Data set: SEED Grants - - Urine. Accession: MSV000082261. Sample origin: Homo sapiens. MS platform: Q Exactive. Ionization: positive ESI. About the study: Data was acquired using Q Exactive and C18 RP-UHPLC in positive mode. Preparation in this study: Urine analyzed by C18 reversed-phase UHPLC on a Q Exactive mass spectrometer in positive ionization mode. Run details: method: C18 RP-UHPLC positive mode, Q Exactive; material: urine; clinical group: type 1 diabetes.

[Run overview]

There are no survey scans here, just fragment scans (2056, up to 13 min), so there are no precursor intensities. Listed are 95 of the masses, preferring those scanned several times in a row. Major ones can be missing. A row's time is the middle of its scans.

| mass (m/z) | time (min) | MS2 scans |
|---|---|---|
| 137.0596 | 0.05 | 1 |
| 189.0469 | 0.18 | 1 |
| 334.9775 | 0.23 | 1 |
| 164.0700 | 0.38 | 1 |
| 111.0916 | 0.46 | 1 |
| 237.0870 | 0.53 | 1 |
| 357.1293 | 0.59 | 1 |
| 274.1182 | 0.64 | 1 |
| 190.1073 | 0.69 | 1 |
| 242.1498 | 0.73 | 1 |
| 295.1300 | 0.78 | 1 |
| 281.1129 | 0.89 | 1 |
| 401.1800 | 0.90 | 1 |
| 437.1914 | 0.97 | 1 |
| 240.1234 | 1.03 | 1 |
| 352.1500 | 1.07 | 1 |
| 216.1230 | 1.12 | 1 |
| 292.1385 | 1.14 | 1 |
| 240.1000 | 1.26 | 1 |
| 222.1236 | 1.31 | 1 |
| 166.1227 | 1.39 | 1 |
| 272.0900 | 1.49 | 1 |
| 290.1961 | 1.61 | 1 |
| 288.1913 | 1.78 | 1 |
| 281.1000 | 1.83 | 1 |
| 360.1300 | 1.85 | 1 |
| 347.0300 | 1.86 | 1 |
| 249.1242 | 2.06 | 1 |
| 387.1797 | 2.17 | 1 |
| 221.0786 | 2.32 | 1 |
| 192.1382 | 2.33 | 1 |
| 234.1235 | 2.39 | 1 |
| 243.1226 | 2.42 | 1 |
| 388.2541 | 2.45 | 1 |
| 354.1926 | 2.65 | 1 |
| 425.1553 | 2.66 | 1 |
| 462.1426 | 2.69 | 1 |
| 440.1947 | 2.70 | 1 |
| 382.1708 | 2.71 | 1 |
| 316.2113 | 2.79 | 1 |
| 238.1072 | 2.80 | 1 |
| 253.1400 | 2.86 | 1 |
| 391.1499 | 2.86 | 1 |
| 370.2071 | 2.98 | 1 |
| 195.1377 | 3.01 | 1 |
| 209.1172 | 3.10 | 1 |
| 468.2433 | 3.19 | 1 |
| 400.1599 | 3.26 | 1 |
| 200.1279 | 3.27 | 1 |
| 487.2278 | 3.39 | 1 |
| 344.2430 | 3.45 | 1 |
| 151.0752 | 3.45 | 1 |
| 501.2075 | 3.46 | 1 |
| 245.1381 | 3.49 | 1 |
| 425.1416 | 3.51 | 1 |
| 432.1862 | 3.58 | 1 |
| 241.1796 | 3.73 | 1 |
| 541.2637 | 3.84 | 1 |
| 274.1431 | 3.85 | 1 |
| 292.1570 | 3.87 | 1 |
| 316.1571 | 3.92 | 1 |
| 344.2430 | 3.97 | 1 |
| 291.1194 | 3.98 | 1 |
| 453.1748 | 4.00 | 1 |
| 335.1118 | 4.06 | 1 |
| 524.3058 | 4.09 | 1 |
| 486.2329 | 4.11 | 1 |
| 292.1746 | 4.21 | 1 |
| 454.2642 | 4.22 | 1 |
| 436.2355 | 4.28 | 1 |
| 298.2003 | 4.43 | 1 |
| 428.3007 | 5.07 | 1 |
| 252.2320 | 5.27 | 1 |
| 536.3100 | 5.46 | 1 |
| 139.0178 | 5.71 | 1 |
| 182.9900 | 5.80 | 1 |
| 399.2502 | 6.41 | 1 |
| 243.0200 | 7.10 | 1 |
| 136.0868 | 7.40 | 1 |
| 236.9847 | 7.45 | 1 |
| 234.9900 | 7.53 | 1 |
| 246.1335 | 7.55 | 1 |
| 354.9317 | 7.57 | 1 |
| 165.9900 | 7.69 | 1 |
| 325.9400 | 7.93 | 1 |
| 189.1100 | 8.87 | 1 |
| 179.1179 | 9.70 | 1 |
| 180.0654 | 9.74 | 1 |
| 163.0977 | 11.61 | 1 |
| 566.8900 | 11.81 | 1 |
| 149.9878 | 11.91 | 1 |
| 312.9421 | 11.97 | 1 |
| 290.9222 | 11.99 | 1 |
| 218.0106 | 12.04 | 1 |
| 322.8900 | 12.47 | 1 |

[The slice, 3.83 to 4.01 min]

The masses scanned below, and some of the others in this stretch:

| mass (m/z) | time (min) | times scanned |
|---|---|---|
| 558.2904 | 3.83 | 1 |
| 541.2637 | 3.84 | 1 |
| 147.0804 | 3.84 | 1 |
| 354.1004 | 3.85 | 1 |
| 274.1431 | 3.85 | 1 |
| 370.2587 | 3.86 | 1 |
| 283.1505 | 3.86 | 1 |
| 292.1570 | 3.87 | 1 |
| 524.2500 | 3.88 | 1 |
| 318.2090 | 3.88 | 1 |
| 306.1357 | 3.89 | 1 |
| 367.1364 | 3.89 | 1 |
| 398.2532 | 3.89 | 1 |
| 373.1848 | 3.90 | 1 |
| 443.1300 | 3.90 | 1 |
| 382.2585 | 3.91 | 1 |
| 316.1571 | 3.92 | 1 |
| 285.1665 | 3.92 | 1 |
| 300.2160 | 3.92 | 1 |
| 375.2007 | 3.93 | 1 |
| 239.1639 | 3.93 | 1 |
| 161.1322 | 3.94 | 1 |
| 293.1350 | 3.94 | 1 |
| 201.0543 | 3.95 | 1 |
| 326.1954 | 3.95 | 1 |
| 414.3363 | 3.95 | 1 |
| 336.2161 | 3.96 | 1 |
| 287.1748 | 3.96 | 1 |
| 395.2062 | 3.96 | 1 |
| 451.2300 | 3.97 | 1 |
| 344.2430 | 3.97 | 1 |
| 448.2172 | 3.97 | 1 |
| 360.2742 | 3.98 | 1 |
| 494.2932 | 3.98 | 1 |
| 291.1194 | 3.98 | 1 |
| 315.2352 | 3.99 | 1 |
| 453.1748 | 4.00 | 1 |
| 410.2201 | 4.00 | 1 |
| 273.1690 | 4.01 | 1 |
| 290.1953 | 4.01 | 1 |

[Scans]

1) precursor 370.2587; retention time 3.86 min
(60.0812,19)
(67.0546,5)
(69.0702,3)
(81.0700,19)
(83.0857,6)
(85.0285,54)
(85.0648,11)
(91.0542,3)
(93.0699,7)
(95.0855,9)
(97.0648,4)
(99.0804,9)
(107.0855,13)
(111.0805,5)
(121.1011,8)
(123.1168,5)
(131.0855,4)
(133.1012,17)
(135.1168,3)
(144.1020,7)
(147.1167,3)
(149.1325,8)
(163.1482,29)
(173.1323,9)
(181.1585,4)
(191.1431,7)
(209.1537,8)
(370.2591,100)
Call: Level 3: CAR 13:2;O | C20H35NO5 | [M+H]+.
Peak formulas, by exact mass:
- 370.2591: precursor
- 209.1537: C13H21O2+
- 191.1431: C13H19O+
- 181.1585: C12H21O+
- 173.1323: C13H17+
- 163.1482: C12H19+
- 149.1325: C11H17+
- 147.1167: C11H15+
- 144.1020: C7H14NO2+
- 135.1168: C10H15+
- 133.1012: C10H13+
- 131.0855: C10H11+
- 123.1168: C9H15+
- 121.1011: C9H13+
- 111.0805: C7H11O+
- 107.0855: C8H11+
- 99.0804: C6H11O+
- 97.0648: C6H9O+
- 95.0855: C7H11+
- 93.0699: C7H9+
- 91.0542: C7H7+
- 85.0648: C5H9O+
- 85.0285: C4H5O2+
- 83.0857: C6H11+
- 81.0700: C6H9+
- 69.0702: C5H9+
- 67.0546: C5H7+
- 60.0812: C3H10N+

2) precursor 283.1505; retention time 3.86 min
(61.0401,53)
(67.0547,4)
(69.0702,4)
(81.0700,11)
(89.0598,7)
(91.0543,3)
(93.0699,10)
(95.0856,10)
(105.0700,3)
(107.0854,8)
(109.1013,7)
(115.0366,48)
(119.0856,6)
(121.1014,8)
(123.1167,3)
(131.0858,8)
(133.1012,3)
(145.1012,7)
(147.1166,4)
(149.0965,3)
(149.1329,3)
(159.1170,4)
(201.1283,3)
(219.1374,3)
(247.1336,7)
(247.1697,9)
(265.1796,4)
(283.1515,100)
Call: Best ion formula, uncertain: C13H24NaO5+. Another ion of the same compound would help confirm this.
Peak formulas, by exact mass:
- 283.1515: precursor
- 159.1170: C12H15+
- 149.1329: C11H17+
- 149.0965: C10H13O+
- 147.1166: C11H15+
- 145.1012: C11H13+
- 133.1012: C10H13+
- 131.0858: C10H11+
- 123.1167: C9H15+
- 121.1014: C9H13+
- 119.0856: C9H11+
- 115.0366: C3H8NaO3+
- 109.1013: C8H13+
- 107.0854: C8H11+
- 105.0700: C8H9+
- 95.0856: C7H11+
- 93.0699: C7H9+
- 91.0543: C7H7+
- 89.0598: C4H9O2+
- 81.0700: C6H9+
- 69.0702: C5H9+
- 67.0547: C5H7+

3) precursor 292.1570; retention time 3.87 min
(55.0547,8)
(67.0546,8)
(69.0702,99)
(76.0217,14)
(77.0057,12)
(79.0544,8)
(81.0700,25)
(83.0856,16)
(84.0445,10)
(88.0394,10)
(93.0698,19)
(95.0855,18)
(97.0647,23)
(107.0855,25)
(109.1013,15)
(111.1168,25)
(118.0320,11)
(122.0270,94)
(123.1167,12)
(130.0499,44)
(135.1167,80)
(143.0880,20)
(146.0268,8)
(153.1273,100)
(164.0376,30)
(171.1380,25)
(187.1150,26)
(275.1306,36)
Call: Ion formula C13H26NO4S+; adduct and structure open. Class: Carboxylic acids and derivatives.
Peak formulas, by exact mass:
- 275.1306: C13H23O4S+
- 187.1150: C10H19OS+
- 171.1380: C10H19O2+
- 164.0376: C5H10NO3S+
- 153.1273: C10H17O+
- 146.0268: C5H8NO2S+
- 143.0880: C8H15S+
- 135.1167: C10H15+
- 130.0499: C5H8NO3+
- 123.1167: C9H15+
- 122.0270: C3H8NO2S+
- 118.0320: C4H8NOS+
- 111.1168: C8H15+
- 109.1013: C8H13+
- 107.0855: C8H11+
- 97.0647: C6H9O+
- 95.0855: C7H11+
- 93.0698: C7H9+
- 88.0394: C3H6NO2+
- 84.0445: C4H6NO+
- 83.0856: C6H11+
- 81.0700: C6H9+
- 79.0544: C6H7+
- 77.0057: C2H5OS+
- 76.0217: C2H6NS+
- 69.0702: C5H9+
- 67.0546: C5H7+
- 55.0547: C4H7+

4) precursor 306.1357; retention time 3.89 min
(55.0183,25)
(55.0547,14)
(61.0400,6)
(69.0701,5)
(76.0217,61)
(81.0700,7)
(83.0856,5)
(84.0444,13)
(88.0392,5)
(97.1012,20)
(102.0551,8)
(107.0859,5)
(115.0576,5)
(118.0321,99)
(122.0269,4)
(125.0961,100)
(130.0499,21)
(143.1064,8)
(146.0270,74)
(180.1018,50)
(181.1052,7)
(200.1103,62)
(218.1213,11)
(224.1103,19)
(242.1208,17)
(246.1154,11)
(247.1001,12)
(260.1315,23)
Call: Likely formula C13H23NO5S ([M+H]+, ion C13H24NO5S+). Class: Carboxylic acids and derivatives.
Peak formulas, by exact mass:
- 260.1315: C12H22NO3S+
- 247.1001: C11H19O4S+
- 246.1154: C11H20NO3S+
- 242.1208: C12H20NO2S+
- 224.1103: C12H18NOS+
- 218.1213: C10H20NO2S+
- 200.1103: C10H18NOS+
- 180.1018: C10H14NO2+
- 146.0270: C5H8NO2S+
- 143.1064: C8H15O2+
- 130.0499: C5H8NO3+
- 125.0961: C8H13O+
- 122.0269: C3H8NO2S+
- 118.0321: C4H8NOS+
- 115.0576: C6H11S+
- 107.0859: C8H11+
- 102.0551: C4H8NO2+
- 97.1012: C7H13+
- 88.0392: C3H6NO2+
- 84.0444: C4H6NO+
- 83.0856: C6H11+
- 81.0700: C6H9+
- 76.0217: C2H6NS+
- 69.0701: C5H9+
- 55.0547: C4H7+
- 55.0183: C3H3O+

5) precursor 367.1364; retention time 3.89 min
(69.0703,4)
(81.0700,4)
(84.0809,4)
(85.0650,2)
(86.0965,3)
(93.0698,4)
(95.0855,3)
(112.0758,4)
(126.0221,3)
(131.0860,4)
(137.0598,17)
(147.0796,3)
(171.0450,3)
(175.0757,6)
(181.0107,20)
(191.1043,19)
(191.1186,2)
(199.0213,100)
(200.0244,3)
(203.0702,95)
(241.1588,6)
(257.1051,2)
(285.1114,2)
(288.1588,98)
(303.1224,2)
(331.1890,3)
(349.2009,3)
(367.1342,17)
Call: Best ion formula, uncertain: C16H24NaO8+.

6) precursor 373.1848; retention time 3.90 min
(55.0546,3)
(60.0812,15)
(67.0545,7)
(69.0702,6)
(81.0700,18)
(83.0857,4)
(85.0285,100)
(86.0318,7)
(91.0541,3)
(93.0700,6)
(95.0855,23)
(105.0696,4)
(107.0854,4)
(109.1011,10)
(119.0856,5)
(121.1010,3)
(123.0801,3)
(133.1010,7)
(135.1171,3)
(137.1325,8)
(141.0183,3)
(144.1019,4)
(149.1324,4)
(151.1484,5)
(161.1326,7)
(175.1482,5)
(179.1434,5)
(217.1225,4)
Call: Best ion formula, uncertain: C18H29O8+.
Peak formulas, by exact mass:
- 179.1434: C12H19O+
- 175.1482: C13H19+
- 161.1326: C12H17+
- 151.1484: C11H19+
- 137.1325: C10H17+
- 133.1010: C10H13+
- 119.0856: C9H11+
- 109.1011: C8H13+
- 105.0696: C8H9+
- 95.0855: C7H11+
- 93.0700: C7H9+
- 85.0285: C4H5O2+
- 83.0857: C6H11+
- 81.0700: C6H9+
- 69.0702: C5H9+
- 67.0545: C5H7+

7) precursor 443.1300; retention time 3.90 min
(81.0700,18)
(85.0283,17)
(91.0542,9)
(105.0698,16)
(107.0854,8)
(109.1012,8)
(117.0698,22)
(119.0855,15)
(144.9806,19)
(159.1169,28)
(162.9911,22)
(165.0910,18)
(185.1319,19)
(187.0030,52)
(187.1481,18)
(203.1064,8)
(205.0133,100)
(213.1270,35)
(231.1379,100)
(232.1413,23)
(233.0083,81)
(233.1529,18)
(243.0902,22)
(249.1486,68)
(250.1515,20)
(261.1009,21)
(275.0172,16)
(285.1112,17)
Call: Fragments with one fitting formula: 159.1169 C12H15+, 119.0855 C9H11+, 117.0698 C9H9+, 109.1012 C8H13+, 107.0854 C8H11+, 105.0698 C8H9+, 91.0542 C7H7+, 85.0283 C4H5O2+, 81.0700 C6H9+.

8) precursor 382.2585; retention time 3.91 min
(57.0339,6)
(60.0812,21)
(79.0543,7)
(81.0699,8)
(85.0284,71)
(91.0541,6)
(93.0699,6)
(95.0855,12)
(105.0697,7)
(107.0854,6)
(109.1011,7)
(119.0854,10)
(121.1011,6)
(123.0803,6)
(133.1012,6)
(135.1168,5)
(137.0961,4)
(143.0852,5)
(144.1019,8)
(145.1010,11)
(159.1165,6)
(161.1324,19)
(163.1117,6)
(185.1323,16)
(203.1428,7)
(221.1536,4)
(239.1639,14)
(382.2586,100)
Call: Lipid: CAR 14:3;O (C21H35NO5, [M+H]+).
Peak formulas, by exact mass:
- 382.2586: precursor
- 239.1639: C14H23O3+
- 221.1536: C14H21O2+
- 203.1428: C14H19O+
- 185.1323: C14H17+
- 163.1117: C11H15O+
- 161.1324: C12H17+
- 159.1165: C12H15+
- 145.1010: C11H13+
- 144.1019: C7H14NO2+
- 143.0852: C11H11+
- 137.0961: C9H13O+
- 135.1168: C10H15+
- 133.1012: C10H13+
- 123.0803: C8H11O+
- 121.1011: C9H13+
- 119.0854: C9H11+
- 109.1011: C8H13+
- 107.0854: C8H11+
- 105.0697: C8H9+
- 95.0855: C7H11+
- 93.0699: C7H9+
- 91.0541: C7H7+
- 85.0284: C4H5O2+
- 81.0699: C6H9+
- 79.0543: C6H7+
- 60.0812: C3H10N+
- 57.0339: C3H5O+

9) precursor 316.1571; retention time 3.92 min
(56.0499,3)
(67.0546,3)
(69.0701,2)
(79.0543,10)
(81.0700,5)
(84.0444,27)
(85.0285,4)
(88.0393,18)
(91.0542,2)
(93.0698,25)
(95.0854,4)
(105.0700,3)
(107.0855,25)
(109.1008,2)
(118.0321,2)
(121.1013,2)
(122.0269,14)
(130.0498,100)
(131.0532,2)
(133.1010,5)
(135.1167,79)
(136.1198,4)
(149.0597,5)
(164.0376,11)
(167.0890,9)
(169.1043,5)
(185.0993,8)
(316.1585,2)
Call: Formula only (level 4): C15H25NO4S, [M+H]+.
Peak formulas, by exact mass:
- 316.1585: precursor
- 185.0993: C10H17OS+
- 169.1043: C10H17S+
- 167.0890: C10H15S+
- 164.0376: C5H10NO3S+
- 149.0597: C9H9O2+
- 135.1167: C10H15+
- 133.1010: C10H13+
- 130.0498: C5H8NO3+
- 122.0269: C3H8NO2S+
- 107.0855: C8H11+
- 95.0854: C7H11+
- 93.0698: C7H9+
- 88.0393: C3H6NO2+
- 84.0444: C4H6NO+
- 81.0700: C6H9+
- 79.0543: C6H7+

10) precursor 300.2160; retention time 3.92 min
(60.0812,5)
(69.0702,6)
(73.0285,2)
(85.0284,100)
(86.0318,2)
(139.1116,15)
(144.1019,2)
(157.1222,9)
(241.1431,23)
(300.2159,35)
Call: [M+H]+ of CAR 9:1, C16H29NO4 (rule-based lipid annotation).
Peak formulas, by exact mass:
- 300.2159: precursor
- 241.1431: C13H21O4+
- 157.1222: C9H17O2+
- 139.1116: C9H15O+
- 85.0284: C4H5O2+
- 69.0702: C5H9+
- 60.0812: C3H10N+

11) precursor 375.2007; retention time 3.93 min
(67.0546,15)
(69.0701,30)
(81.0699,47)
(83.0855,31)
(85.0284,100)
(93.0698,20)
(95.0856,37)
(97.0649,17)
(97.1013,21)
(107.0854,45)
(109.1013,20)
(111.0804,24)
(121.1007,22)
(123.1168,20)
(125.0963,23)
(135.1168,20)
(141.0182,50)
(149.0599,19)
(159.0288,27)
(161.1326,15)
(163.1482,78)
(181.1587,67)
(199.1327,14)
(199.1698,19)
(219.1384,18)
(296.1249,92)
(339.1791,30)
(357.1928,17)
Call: Ion formula C18H31O8+; adduct and structure open.
Peak formulas, by exact mass:
- 339.1791: C18H27O6+
- 296.1249: C15H20O6+•
- 199.1698: C12H23O2+
- 199.1327: C11H19O3+
- 181.1587: C12H21O+
- 163.1482: C12H19+
- 161.1326: C12H17+
- 159.0288: C6H7O5+
- 149.0599: C9H9O2+
- 141.0182: C6H5O4+
- 135.1168: C10H15+
- 125.0963: C8H13O+
- 123.1168: C9H15+
- 121.1007: C9H13+
- 111.0804: C7H11O+
- 109.1013: C8H13+
- 107.0854: C8H11+
- 97.1013: C7H13+
- 97.0649: C6H9O+
- 95.0856: C7H11+
- 93.0698: C7H9+
- 85.0284: C4H5O2+
- 83.0855: C6H11+
- 81.0699: C6H9+
- 69.0701: C5H9+
- 67.0546: C5H7+

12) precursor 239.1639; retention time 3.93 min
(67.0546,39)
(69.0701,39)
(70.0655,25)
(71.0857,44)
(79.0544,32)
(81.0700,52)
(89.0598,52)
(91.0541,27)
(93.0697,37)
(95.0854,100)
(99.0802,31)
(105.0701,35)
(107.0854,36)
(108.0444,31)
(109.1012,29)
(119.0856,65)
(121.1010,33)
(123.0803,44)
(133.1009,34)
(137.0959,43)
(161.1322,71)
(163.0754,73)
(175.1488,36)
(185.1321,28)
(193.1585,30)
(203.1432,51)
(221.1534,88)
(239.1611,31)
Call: Precursor loses H2O to 221.1534, 2 H2O to 203.1432, CH2O2 to 193.1585, CH2O2 + H2O to 175.1488. Fragments with one fitting formula: 161.1322 C12H17+, 137.0959 C9H13O+, 133.1009 C10H13+, 123.0803 C8H11O+, 121.1010 C9H13+, 119.0856 C9H11+, 109.1012 C8H13+, 107.0854 C8H11+, 105.0701 C8H9+, 99.0802 C6H11O+, 95.0854 C7H11+, 93.0697 C7H9+, 91.0541 C7H7+, 89.0598 C4H9O2+, 81.0700 C6H9+, 79.0544 C6H7+, 71.0857 C5H11+, 69.0701 C5H9+, 67.0546 C5H7+. Possible markers: 91.0541 (benzyl or tropylium), 89.0598 (polyethylene glycol unit).

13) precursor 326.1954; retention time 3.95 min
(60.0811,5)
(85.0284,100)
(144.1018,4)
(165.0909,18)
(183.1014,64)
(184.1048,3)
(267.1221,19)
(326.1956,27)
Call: CAR 10:3;O, C17H27NO5, [M+H]+; acylcarnitine by its class-specific fragments.
Peak formulas, by exact mass:
- 326.1956: precursor
- 267.1221: C14H19O5+
- 183.1014: C10H15O3+
- 165.0909: C10H13O2+
- 85.0284: C4H5O2+
- 60.0811: C3H10N+

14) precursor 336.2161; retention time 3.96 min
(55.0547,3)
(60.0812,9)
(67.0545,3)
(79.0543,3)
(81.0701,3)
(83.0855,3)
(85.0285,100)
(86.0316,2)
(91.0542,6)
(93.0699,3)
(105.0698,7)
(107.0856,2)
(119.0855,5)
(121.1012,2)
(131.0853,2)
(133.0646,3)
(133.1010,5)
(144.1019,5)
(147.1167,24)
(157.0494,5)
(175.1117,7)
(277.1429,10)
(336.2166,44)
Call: Ion formula C19H30NO4+; adduct and structure open. Class: Fatty Acyls.
Peak formulas, by exact mass:
- 336.2166: precursor
- 277.1429: C16H21O4+
- 175.1117: C12H15O+
- 157.0494: C7H9O4+
- 147.1167: C11H15+
- 144.1019: C7H14NO2+
- 133.1010: C10H13+
- 119.0855: C9H11+
- 105.0698: C8H9+
- 91.0542: C7H7+
- 85.0285: C4H5O2+
- 60.0812: C3H10N+

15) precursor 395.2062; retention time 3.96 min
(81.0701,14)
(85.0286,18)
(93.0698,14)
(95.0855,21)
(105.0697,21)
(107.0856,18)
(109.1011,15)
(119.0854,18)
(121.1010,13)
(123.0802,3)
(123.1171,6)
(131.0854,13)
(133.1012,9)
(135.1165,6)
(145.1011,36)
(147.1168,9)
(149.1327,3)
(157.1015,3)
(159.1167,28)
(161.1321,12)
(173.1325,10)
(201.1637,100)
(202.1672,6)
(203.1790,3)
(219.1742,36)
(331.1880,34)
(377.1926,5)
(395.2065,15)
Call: Best ion formula, uncertain: C21H31O7+.
Peak formulas, by exact mass:
- 395.2065: precursor
- 219.1742: C15H23O+
- 201.1637: C15H21+
- 173.1325: C13H17+
- 161.1321: C12H17+
- 159.1167: C12H15+
- 147.1168: C11H15+
- 145.1011: C11H13+
- 135.1165: C10H15+
- 133.1012: C10H13+
- 131.0854: C10H11+
- 123.1171: C9H15+
- 121.1010: C9H13+
- 119.0854: C9H11+
- 109.1011: C8H13+
- 107.0856: C8H11+
- 105.0697: C8H9+
- 95.0855: C7H11+
- 93.0698: C7H9+
- 85.0286: C4H5O2+
- 81.0701: C6H9+

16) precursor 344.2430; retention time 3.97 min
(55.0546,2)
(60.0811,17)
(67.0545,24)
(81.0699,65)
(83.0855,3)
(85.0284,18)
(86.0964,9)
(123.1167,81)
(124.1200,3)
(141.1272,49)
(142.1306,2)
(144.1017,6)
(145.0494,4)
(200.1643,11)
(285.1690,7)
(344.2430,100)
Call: Likely formula C18H33NO5 ([M+H]+, ion C18H34NO5+).
Peak formulas, by exact mass:
- 344.2430: precursor
- 285.1690: C15H25O5+
- 200.1643: C11H22NO2+
- 145.0494: C6H9O4+
- 144.1017: C7H14NO2+
- 141.1272: C9H17O+
- 123.1167: C9H15+
- 86.0964: C5H12N+
- 85.0284: C4H5O2+
- 81.0699: C6H9+
- 67.0545: C5H7+
- 60.0811: C3H10N+

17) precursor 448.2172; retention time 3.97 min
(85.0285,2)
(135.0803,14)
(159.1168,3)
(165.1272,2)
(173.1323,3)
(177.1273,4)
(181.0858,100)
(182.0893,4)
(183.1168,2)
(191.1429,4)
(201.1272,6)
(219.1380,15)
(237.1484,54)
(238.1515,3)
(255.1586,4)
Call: Best ion formula, uncertain: C20H34NO10+.
Peak formulas, by exact mass:
- 237.1484: C14H21O3+
- 219.1380: C14H19O2+
- 201.1272: C14H17O+
- 191.1429: C13H19O+
- 181.0858: C10H13O3+
- 135.0803: C9H11O+

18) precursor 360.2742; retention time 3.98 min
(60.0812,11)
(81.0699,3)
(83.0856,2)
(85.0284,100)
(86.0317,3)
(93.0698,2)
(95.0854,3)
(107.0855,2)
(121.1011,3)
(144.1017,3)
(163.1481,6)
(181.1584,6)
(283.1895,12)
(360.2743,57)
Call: CAR 12:0;O, C19H37NO5, [M+H]+; acylcarnitine by its class-specific fragments.
Peak formulas, by exact mass:
- 360.2743: precursor
- 283.1895: C16H27O4+
- 181.1584: C12H21O+
- 163.1481: C12H19+
- 85.0284: C4H5O2+
- 60.0812: C3H10N+

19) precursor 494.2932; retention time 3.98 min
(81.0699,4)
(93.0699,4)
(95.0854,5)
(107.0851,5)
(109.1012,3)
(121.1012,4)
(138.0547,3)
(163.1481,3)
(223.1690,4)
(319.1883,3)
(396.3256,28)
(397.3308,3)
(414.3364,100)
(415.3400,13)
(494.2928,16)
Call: Likely formula C27H43NO5S ([M+H]+, ion C27H44NO5S+).
Peak formulas, by exact mass:
- 494.2928: precursor
- 414.3364: C27H44NO2+
- 396.3256: C27H42NO+
- 223.1690: C14H23O2+
- 107.0851: C8H11+
- 95.0854: C7H11+
- 81.0699: C6H9+

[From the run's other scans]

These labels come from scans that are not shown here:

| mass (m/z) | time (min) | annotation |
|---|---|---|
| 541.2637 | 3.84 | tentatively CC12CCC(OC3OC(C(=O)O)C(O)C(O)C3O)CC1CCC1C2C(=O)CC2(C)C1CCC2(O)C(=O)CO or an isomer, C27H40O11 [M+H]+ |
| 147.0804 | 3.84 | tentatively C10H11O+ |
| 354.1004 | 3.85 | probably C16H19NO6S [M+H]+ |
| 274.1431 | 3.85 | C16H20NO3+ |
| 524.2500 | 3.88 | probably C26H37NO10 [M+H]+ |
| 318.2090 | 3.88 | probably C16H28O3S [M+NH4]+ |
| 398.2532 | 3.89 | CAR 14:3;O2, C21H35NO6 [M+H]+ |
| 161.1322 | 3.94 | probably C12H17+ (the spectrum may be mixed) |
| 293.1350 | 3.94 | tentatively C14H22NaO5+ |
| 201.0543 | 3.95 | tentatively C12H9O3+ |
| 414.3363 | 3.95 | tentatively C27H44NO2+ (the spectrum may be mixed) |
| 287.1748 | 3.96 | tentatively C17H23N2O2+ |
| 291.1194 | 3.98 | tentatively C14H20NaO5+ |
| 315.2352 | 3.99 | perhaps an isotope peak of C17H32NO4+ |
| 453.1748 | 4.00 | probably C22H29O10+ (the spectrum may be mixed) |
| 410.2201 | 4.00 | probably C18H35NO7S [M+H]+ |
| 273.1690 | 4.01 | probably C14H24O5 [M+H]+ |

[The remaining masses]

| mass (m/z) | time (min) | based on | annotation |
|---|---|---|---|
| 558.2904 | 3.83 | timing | probably [M+NH4]+ of the molecule that gives 541.2637 (C27H40O11) |
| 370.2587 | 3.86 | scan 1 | CAR 13:2;O, C20H35NO5 [M+H]+ |
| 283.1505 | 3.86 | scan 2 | tentatively C13H24NaO5+ |
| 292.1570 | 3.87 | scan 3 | C13H26NO4S+ |
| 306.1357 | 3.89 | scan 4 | probably C13H23NO5S [M+H]+ |
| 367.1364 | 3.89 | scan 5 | tentatively C16H24NaO8+ |
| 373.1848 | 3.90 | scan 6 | tentatively C18H29O8+ |
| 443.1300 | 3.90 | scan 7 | unassigned |
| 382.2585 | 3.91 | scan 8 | CAR 14:3;O, C21H35NO5 [M+H]+ |
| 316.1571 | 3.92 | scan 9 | probably C15H25NO4S [M+H]+ |
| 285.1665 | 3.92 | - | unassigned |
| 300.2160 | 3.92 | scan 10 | CAR 9:1, C16H29NO4 [M+H]+ |
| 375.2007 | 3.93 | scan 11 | C18H31O8+ |
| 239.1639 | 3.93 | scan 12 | unassigned |
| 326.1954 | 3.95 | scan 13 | CAR 10:3;O, C17H27NO5 [M+H]+ |
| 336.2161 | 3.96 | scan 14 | C19H30NO4+ |
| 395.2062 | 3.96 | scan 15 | tentatively C21H31O7+ |
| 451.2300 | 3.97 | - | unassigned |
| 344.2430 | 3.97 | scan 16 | probably C18H33NO5 [M+H]+ |
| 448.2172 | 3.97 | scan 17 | tentatively C20H34NO10+ |
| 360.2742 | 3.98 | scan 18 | CAR 12:0;O, C19H37NO5 [M+H]+ |
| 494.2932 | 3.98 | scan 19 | probably C27H43NO5S [M+H]+ |
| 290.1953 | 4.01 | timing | probably [M+NH4]+ of the molecule that gives 273.1690 (C14H24O5) |

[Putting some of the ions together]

- At 3.84 min, 2 masses probably come from one molecule, tentatively CC12CCC(OC3OC(C(=O)O)C(O)C(O)C3O)CC1CCC1C2C(=O)CC2(C)C1CCC2(O)C(=O)CO or an isomer (C27H40O11): 541.2637 [M+H]+ and 558.2904 [M+NH4]+.
- At 4.01 min, 2 masses probably come from one molecule, C14H24O5: 273.1690 [M+H]+ and 290.1953 [M+NH4]+.